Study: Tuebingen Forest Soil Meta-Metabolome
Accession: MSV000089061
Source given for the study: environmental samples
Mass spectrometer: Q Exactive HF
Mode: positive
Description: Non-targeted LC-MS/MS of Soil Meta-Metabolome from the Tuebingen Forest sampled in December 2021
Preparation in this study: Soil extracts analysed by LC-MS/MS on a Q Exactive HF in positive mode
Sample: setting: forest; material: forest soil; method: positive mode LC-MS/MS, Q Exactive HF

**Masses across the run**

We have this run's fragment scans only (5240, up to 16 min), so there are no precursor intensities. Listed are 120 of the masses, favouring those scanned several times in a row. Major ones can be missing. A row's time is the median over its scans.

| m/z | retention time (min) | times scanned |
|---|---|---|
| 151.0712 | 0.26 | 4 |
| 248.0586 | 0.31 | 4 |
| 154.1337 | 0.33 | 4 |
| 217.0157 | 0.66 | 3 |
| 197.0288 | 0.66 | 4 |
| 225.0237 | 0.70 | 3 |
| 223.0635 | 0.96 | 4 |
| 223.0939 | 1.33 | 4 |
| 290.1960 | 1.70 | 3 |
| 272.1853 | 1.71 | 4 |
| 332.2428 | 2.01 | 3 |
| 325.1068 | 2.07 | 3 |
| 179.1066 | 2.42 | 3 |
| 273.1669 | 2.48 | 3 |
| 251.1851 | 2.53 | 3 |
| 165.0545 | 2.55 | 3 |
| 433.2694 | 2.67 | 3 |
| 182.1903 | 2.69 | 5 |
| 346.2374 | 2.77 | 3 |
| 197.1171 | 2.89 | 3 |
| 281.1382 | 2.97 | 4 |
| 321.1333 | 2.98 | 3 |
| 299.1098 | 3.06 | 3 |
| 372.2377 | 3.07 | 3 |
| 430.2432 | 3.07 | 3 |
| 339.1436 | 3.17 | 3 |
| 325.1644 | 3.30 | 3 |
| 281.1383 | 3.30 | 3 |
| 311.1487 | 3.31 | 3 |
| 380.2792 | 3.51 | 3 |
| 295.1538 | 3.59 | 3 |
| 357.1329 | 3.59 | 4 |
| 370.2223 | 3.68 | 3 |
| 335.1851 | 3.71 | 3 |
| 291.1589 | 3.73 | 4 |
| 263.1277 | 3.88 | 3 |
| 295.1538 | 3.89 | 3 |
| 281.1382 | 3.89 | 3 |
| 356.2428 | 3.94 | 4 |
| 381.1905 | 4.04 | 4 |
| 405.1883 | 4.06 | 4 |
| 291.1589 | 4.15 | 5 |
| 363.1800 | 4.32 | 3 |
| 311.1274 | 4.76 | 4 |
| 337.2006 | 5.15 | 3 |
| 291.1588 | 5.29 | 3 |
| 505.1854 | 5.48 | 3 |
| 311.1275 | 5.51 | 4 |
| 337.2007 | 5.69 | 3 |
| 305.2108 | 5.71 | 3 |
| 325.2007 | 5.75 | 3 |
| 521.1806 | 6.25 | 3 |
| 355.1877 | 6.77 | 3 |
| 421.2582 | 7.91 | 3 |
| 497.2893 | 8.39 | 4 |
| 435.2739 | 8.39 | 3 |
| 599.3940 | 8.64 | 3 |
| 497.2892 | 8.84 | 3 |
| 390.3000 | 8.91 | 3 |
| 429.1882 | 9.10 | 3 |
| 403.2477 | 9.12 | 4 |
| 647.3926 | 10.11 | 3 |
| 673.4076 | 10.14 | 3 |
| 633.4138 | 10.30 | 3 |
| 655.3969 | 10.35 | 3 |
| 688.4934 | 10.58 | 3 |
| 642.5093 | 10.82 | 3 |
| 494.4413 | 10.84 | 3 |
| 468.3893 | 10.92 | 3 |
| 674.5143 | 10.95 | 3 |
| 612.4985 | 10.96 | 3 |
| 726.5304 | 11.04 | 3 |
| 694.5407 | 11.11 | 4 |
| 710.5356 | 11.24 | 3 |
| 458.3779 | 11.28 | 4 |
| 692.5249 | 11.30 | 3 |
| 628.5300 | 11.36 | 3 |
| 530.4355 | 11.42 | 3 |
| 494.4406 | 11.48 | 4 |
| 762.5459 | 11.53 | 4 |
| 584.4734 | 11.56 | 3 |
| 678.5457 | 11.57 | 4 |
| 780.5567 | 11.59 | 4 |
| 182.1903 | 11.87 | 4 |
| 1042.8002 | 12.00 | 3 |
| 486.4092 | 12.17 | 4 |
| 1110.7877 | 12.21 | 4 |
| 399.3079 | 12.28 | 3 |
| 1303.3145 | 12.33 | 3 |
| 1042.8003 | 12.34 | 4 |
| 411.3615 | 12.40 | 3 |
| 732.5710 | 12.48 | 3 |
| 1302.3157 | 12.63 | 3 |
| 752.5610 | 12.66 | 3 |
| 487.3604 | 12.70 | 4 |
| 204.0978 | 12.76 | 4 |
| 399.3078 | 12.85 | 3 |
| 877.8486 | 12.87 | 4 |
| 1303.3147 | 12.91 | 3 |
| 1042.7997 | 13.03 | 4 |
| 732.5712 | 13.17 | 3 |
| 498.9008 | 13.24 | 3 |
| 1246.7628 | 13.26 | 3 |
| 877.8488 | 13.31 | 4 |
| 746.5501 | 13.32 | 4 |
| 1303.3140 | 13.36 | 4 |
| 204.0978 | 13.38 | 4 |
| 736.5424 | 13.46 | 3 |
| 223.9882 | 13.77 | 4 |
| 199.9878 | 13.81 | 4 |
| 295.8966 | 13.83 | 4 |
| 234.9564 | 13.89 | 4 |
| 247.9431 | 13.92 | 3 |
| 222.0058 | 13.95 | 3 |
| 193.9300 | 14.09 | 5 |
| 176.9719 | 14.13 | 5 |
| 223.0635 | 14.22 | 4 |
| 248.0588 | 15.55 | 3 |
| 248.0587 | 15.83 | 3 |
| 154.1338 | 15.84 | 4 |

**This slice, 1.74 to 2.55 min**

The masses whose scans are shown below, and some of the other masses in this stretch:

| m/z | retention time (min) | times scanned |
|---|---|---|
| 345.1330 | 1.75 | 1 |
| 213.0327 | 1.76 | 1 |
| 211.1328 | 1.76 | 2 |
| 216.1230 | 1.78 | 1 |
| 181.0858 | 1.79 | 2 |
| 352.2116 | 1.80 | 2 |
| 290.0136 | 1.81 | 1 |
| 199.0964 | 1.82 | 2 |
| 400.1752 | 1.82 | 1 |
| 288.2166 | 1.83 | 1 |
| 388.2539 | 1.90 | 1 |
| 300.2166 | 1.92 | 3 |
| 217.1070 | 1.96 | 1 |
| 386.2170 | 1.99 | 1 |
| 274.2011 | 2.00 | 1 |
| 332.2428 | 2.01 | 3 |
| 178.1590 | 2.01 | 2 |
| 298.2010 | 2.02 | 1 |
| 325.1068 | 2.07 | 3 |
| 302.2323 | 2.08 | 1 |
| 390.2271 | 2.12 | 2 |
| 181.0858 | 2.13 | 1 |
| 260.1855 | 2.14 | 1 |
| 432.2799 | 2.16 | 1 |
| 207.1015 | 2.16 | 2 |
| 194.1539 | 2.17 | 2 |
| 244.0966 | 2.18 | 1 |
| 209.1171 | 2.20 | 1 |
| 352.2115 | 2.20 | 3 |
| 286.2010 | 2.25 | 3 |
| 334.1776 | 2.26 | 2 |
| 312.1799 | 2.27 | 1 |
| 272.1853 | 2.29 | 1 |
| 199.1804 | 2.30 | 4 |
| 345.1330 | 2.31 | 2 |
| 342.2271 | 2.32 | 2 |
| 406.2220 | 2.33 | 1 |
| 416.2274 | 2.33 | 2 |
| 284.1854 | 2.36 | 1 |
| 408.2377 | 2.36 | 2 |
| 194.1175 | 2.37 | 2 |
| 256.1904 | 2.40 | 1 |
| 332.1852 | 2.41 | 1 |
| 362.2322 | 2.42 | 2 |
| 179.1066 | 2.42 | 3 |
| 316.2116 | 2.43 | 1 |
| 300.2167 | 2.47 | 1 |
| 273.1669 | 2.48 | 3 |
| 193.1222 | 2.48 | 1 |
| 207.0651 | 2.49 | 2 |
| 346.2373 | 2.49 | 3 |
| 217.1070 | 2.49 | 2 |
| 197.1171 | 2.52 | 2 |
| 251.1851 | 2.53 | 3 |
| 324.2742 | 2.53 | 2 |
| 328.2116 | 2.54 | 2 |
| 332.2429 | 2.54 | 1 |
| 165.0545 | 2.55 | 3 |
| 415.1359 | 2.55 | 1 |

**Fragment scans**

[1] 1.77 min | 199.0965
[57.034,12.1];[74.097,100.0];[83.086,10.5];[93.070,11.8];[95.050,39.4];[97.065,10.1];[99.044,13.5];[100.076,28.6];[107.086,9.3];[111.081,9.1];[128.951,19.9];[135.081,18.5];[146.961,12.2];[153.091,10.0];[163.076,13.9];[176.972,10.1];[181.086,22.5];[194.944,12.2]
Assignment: Ion formula C10H15O4+; adduct and structure open.

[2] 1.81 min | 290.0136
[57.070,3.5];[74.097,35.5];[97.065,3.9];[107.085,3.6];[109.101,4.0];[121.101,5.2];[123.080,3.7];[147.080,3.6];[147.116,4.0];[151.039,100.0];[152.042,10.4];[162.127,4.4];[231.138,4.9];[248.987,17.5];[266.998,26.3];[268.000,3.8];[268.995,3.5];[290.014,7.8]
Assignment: Low-mass fragments fit 74.097 C4H12N+. Tentative formulas, best first: C9H13BrN3O3+, score 0.12.

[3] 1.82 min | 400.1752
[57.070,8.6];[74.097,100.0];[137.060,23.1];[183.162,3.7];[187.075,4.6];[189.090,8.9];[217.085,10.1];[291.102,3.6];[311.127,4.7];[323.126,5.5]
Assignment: Ion formula probably C22H26NO6+. (p = 0.63).
Fragment ions: 57.070 C4H9+ | 74.097 C4H12N+ | 137.060 C8H9O2+ | 187.075 C12H11O2+ | 189.090 C12H13O2+ | 217.085 C13H13O3+ | 311.127 C19H19O4+

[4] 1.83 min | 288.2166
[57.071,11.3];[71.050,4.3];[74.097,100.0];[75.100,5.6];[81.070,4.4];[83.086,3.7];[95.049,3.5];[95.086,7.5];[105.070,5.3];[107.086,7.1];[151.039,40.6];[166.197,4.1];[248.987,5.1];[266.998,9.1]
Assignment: Ion formula C15H30NO4+; adduct and structure open. (p = 1.00).
Fragment ions: 57.071 C4H9+ | 71.050 C4H7O+ | 81.070 C6H9+ | 95.086 C7H11+ | 105.070 C8H9+ | 107.086 C8H11+

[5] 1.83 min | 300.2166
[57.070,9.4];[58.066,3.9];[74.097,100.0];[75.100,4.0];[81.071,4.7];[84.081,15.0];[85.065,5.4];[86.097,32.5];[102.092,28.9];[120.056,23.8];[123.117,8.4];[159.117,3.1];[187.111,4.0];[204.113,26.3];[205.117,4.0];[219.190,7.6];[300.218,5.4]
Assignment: Ion formula C16H30NO4+; adduct and structure open. (p = 0.97).
Fragment ions: 57.070 C4H9+ | 74.097 C4H12N+ | 81.071 C6H9+ | 84.081 C5H10N+ | 85.065 C5H9O+ | 86.097 C5H12N+ | 102.092 C5H12NO+ | 123.117 C9H15+ | 187.111 C13H15O+ | 300.218 C16H30NO4+ precursor

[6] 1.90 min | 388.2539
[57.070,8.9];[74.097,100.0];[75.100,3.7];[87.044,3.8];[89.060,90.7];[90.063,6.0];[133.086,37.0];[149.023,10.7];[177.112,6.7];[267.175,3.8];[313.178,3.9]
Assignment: Ion formula C16H38NO9+; adduct and structure open. (p = 0.91). Likely class: Organooxygen compounds.
Fragment ions: 57.070 C4H9+ | 89.060 C4H9O2+ | 149.023 C8H5O3+ | 177.112 C8H17O4+

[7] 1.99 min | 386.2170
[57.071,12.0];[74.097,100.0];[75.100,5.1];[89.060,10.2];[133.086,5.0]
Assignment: Low-mass fragments fit 74.097 C4H12N+. Tentative formulas, best first: C19H32NO7+, score 0.49.

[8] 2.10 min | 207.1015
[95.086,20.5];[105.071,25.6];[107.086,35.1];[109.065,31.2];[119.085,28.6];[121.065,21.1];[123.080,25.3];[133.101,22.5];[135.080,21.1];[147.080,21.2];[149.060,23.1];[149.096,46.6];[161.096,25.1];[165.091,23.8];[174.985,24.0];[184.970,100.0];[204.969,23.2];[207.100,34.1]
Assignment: Ion formula C12H15O3+; adduct and structure open. (p = 1.00).
Fragment ions: 95.086 C7H11+ | 105.071 C8H9+ | 107.086 C8H11+ | 109.065 C7H9O+ | 119.085 C9H11+ | 121.065 C8H9O+ | 123.080 C8H11O+ | 135.080 C9H11O+ | 149.060 C9H9O2+ | 161.096 C11H13O+ | 165.091 C10H13O2+ | 207.100 C12H15O3+ precursor

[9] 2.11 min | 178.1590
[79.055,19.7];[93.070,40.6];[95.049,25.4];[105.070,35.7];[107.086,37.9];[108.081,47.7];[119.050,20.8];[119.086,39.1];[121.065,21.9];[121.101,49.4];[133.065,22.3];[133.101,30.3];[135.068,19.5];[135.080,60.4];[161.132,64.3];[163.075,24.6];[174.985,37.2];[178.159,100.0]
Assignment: C12H20N+; most likely C12H19N as [M+H]+. No structure assigned. Much of the strong signal is not assigned to this ion.

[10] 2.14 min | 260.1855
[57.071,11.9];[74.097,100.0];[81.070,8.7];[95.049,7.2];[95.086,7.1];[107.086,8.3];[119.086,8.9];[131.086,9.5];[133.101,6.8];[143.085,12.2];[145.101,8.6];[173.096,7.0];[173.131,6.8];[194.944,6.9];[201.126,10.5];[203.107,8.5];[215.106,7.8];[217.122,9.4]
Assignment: Ion formula probably C13H26NO4+. (p = 0.82).
Fragment ions: 57.071 C4H9+ | 74.097 C4H12N+ | 81.070 C6H9+ | 95.049 C6H7O+ | 95.086 C7H11+ | 107.086 C8H11+ | 119.086 C9H11+ | 143.085 C11H11+

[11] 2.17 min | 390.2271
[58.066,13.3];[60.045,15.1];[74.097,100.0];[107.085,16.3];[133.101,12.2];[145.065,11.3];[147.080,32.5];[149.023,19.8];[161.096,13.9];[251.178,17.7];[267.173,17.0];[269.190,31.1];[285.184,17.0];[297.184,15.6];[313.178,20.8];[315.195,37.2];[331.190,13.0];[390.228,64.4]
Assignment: Ion formula C22H32NO5+; adduct and structure open. (p = 0.94).
Fragment ions: 58.066 C3H8N+ | 60.045 C2H6NO+ | 74.097 C4H12N+ | 107.085 C8H11+ | 145.065 C10H9O+ | 149.023 C8H5O3+ | 161.096 C11H13O+ | 269.190 C19H25O+ | 331.190 C20H27O4+ | 390.228 C22H32NO5+ precursor

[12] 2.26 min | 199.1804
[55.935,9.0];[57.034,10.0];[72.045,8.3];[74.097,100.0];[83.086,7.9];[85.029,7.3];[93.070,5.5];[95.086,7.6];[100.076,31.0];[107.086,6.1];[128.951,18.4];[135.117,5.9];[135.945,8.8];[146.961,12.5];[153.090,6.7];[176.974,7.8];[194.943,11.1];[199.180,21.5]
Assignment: C11H23N2O+; most likely C11H22N2O as [M+H]+. No structure assigned. (p = 0.92). Likely class: Organic carbonic acids and derivatives.
Fragment ions: 57.034 C3H5O+ | 72.045 C3H6NO+ | 74.097 C4H12N+ | 83.086 C6H11+ | 93.070 C7H9+ | 95.086 C7H11+ | 100.076 C5H10NO+ | 107.086 C8H11+ | 199.180 C11H23N2O+ precursor
Structure candidates for C11H22N2O [M+H]+, most likely first: 3-cyclohexyl-1,1-diethylurea, CCN(CC)C(=O)NC1CCCCC1 (0.45) | not listed (0.55)

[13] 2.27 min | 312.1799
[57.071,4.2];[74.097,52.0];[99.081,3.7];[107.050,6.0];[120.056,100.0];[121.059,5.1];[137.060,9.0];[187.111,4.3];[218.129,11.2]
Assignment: Ion formula probably C16H26NO5+. This scan alone may not settle the call.

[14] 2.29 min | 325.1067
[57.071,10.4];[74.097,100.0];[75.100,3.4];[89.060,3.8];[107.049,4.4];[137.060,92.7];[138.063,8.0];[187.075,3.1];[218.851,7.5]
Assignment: Ion formula probably C19H17O5+. (p = 0.51).
Fragment ions: 57.071 C4H9+ | 107.049 C7H7O+ | 137.060 C8H9O2+

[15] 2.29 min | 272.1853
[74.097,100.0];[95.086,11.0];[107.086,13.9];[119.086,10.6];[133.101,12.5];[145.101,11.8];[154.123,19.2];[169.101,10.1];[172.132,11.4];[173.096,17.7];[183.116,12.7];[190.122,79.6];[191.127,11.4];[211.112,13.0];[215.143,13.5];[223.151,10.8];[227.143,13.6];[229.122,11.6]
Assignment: Ion formula probably C14H26NO4+. (p = 0.63).
Fragment ions: 74.097 C4H12N+ | 95.086 C7H11+ | 107.086 C8H11+ | 119.086 C9H11+ | 154.123 C9H16NO+ | 169.101 C13H13+ | 173.096 C12H13O+ | 183.116 C14H15+ | 190.122 C12H16NO+

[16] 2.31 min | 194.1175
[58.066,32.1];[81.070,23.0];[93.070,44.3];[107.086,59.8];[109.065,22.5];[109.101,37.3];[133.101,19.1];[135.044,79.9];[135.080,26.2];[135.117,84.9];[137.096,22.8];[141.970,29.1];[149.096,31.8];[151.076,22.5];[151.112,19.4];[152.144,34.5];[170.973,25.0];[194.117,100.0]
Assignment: Ion formula C11H16NO2+; adduct and structure open. (p = 0.95).
Fragment ions: 58.066 C3H8N+ | 81.070 C6H9+ | 93.070 C7H9+ | 107.086 C8H11+ | 109.065 C7H9O+ | 109.101 C8H13+ | 135.044 C8H7O2+ | 135.080 C9H11O+ | 137.096 C9H13O+ | 151.076 C9H11O2+ | 151.112 C10H15O+ | 194.117 C11H16NO2+ precursor

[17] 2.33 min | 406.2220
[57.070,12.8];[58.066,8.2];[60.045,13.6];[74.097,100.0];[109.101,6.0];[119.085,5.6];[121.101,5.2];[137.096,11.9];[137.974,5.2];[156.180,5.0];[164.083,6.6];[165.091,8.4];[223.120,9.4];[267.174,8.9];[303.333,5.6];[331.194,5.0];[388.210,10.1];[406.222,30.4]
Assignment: Ion formula probably C22H32NO6+. (p = 0.70).
Fragment ions: 57.070 C4H9+ | 58.066 C3H8N+ | 60.045 C2H6NO+ | 74.097 C4H12N+ | 109.101 C8H13+ | 119.085 C9H11+ | 137.096 C9H13O+ | 165.091 C10H13O2+ | 267.174 C19H23O+ | 406.222 C22H32NO6+ precursor

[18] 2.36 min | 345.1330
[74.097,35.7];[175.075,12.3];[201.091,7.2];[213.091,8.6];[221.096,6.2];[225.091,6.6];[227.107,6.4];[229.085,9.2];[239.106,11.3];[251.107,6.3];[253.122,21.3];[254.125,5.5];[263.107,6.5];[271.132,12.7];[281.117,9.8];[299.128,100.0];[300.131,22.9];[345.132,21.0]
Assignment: C19H21O6+; most likely C19H20O6 as [M+H]+. No structure assigned. (p = 0.93).
Fragment ions: 175.075 C11H11O2+ | 201.091 C13H13O2+ | 213.091 C14H13O2+ | 221.096 C16H13O+ | 225.091 C15H13O2+ | 227.107 C15H15O2+ | 229.085 C14H13O3+ | 239.106 C16H15O2+ | 251.107 C17H15O2+ | 253.122 C17H17O2+ | 263.107 C18H15O2+ | 271.132 C17H19O3+ | 281.117 C18H17O3+ | 299.128 C18H19O4+ | 345.132 C19H21O6+ precursor

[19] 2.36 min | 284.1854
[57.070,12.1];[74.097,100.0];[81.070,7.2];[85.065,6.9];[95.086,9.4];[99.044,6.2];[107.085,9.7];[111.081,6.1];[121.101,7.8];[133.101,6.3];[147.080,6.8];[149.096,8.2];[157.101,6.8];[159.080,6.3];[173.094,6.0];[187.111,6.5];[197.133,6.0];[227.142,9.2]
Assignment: Ion formula C15H26NO4+; adduct and structure open. (p = 1.00).
Fragment ions: 57.070 C4H9+ | 81.070 C6H9+ | 85.065 C5H9O+ | 95.086 C7H11+ | 99.044 C5H7O2+ | 107.085 C8H11+ | 111.081 C7H11O+

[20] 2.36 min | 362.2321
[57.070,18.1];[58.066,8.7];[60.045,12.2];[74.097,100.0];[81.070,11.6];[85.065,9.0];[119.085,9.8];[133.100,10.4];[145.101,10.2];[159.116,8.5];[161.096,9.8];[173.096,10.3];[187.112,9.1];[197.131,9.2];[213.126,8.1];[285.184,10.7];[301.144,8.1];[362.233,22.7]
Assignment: Ion formula probably C21H32NO4+. (p = 0.84).
Fragment ions: 57.070 C4H9+ | 81.070 C6H9+ | 85.065 C5H9O+ | 119.085 C9H11+ | 161.096 C11H13O+ | 173.096 C12H13O+ | 187.112 C13H15O+ | 362.233 C21H32NO4+ precursor

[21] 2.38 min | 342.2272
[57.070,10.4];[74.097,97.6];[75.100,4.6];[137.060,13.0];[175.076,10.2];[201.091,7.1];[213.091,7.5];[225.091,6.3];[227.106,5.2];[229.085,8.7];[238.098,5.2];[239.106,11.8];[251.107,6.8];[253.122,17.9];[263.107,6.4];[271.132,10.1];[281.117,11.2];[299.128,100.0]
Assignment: Ion formula probably C18H32NO5+. This scan alone may not settle the call. Much of the strong signal is not assigned to this ion.

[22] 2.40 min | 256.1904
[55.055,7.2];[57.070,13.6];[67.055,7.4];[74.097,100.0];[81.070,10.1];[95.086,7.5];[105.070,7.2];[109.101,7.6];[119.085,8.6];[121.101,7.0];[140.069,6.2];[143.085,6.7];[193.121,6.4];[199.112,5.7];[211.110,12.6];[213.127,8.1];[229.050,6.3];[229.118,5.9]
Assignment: Ion formula C14H26NO3+; adduct and structure open. (p = 1.00).
Fragment ions: 55.055 C4H7+ | 57.070 C4H9+ | 67.055 C5H7+ | 81.070 C6H9+ | 95.086 C7H11+ | 105.070 C8H9+ | 109.101 C8H13+ | 119.085 C9H11+ | 143.085 C11H11+

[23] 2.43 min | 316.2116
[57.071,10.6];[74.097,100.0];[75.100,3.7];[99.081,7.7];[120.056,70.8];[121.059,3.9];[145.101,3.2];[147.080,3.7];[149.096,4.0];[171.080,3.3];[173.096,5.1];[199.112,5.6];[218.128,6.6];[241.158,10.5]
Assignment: Ion formula probably C16H30NO5+. (p = 0.88).
Fragment ions: 57.071 C4H9+ | 99.081 C6H11O+ | 173.096 C12H13O+ | 199.112 C14H15O+

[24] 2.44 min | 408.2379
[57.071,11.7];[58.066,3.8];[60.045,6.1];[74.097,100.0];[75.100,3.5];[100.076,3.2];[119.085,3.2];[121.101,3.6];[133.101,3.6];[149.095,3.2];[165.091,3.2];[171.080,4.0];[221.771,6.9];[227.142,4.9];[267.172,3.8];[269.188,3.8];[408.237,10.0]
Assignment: Ion formula probably C22H34NO6+. (p = 0.61).
Fragment ions: 57.071 C4H9+ | 60.045 C2H6NO+ | 74.097 C4H12N+ | 171.080 C12H11O+ | 227.142 C16H19O+ | 408.237 C22H34NO6+ precursor

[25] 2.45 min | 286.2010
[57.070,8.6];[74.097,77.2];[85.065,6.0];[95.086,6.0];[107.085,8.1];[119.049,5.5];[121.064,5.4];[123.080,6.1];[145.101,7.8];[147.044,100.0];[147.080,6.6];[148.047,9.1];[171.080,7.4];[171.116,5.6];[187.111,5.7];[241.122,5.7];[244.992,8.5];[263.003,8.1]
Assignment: Ion formula C15H28NO4+; adduct and structure open. (p = 0.99).
Fragment ions: 57.070 C4H9+ | 85.065 C5H9O+ | 95.086 C7H11+ | 107.085 C8H11+ | 119.049 C8H7O+ | 121.064 C8H9O+ | 123.080 C8H11O+ | 147.044 C9H7O2+ | 187.111 C13H15O+

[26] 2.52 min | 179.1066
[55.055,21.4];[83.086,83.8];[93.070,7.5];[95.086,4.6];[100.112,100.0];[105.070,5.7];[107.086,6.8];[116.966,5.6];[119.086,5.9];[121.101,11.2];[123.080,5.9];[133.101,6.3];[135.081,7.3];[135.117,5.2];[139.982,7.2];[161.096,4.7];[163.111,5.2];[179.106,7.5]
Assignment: Ion formula C11H15O2+; adduct and structure open. (p = 1.00).
Fragment ions: 55.055 C4H7+ | 83.086 C6H11+ | 93.070 C7H9+ | 95.086 C7H11+ | 105.070 C8H9+ | 107.086 C8H11+ | 119.086 C9H11+ | 123.080 C8H11O+ | 135.081 C9H11O+ | 161.096 C11H13O+ | 179.106 C11H15O2+ precursor

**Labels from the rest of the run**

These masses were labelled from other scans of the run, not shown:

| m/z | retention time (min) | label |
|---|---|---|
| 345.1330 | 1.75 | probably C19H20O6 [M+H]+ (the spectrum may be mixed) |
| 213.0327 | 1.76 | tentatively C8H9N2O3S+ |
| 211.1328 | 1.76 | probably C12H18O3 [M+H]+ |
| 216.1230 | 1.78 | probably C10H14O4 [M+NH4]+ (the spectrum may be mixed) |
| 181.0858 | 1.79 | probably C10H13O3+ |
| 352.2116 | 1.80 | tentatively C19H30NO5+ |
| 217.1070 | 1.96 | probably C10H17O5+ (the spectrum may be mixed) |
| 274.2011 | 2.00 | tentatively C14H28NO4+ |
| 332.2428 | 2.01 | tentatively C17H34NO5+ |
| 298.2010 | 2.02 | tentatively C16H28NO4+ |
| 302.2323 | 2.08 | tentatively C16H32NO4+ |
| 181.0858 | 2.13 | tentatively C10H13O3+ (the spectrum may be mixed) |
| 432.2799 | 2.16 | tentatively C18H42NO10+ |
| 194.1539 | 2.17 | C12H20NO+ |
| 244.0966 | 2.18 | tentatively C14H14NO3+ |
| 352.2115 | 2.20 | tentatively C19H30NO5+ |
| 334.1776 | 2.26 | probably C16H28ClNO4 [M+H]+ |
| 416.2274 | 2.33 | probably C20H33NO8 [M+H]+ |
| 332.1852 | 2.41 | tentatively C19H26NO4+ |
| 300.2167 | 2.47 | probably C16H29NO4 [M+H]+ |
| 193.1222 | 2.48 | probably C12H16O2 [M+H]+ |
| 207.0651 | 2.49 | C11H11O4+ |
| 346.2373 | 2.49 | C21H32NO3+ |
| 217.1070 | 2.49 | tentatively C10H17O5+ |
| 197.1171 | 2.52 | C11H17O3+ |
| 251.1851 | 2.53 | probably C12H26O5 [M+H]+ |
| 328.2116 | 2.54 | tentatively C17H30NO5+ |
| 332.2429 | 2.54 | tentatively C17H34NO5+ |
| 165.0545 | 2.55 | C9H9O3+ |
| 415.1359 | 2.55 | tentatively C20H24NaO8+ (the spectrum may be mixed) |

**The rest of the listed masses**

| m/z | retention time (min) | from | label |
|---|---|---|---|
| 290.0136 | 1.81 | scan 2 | unlabelled |
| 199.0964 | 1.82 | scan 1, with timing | probably [M+H]+ of the molecule that gives 216.1230 (C10H14O4) |
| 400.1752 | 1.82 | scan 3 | tentatively C22H26NO6+ |
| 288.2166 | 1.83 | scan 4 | C15H30NO4+ |
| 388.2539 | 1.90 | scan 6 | C16H38NO9+ |
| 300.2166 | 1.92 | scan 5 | C16H30NO4+ |
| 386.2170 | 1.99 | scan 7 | unlabelled |
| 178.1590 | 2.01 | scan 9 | probably C12H19N [M+H]+ (the spectrum may be mixed) |
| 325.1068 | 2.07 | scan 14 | tentatively C19H17O5+ |
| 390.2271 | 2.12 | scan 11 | C22H32NO5+ |
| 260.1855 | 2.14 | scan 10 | tentatively C13H26NO4+ |
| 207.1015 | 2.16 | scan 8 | C12H15O3+ |
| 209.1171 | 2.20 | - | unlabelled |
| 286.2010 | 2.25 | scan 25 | C15H28NO4+ |
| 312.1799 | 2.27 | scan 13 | tentatively C16H26NO5+ |
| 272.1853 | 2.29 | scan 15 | tentatively C14H26NO4+ |
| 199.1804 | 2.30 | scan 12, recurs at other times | probably C11H22N2O [M+H]+ (perhaps background, or a peak's tail) |
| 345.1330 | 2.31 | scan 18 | probably C19H20O6 [M+H]+ |
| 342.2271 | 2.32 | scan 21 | tentatively C18H32NO5+ (the spectrum may be mixed) |
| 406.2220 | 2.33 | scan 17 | tentatively C22H32NO6+ |
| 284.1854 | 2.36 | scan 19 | C15H26NO4+ |
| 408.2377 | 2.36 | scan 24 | tentatively C22H34NO6+ |
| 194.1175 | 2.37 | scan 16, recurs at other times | C11H16NO2+ (perhaps background, or a peak's tail) |
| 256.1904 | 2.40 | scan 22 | C14H26NO3+ |
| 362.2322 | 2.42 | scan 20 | tentatively C21H32NO4+ |
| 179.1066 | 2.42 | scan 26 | C11H15O2+ |
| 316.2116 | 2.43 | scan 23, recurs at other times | tentatively C16H30NO5+ (perhaps background, or a peak's tail) |
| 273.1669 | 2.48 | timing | probably [M+Na]+ of the molecule that gives 251.1851 (C12H26O5) |
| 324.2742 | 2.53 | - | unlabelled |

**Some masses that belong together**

- At 1.78 min, 2 masses probably come from one molecule, C10H14O4: 216.1230 [M+NH4]+ and 199.0964 [M+H]+.
- At 2.53 min, 2 masses probably come from one molecule, C12H26O5: 251.1851 [M+H]+ and 273.1669 [M+Na]+.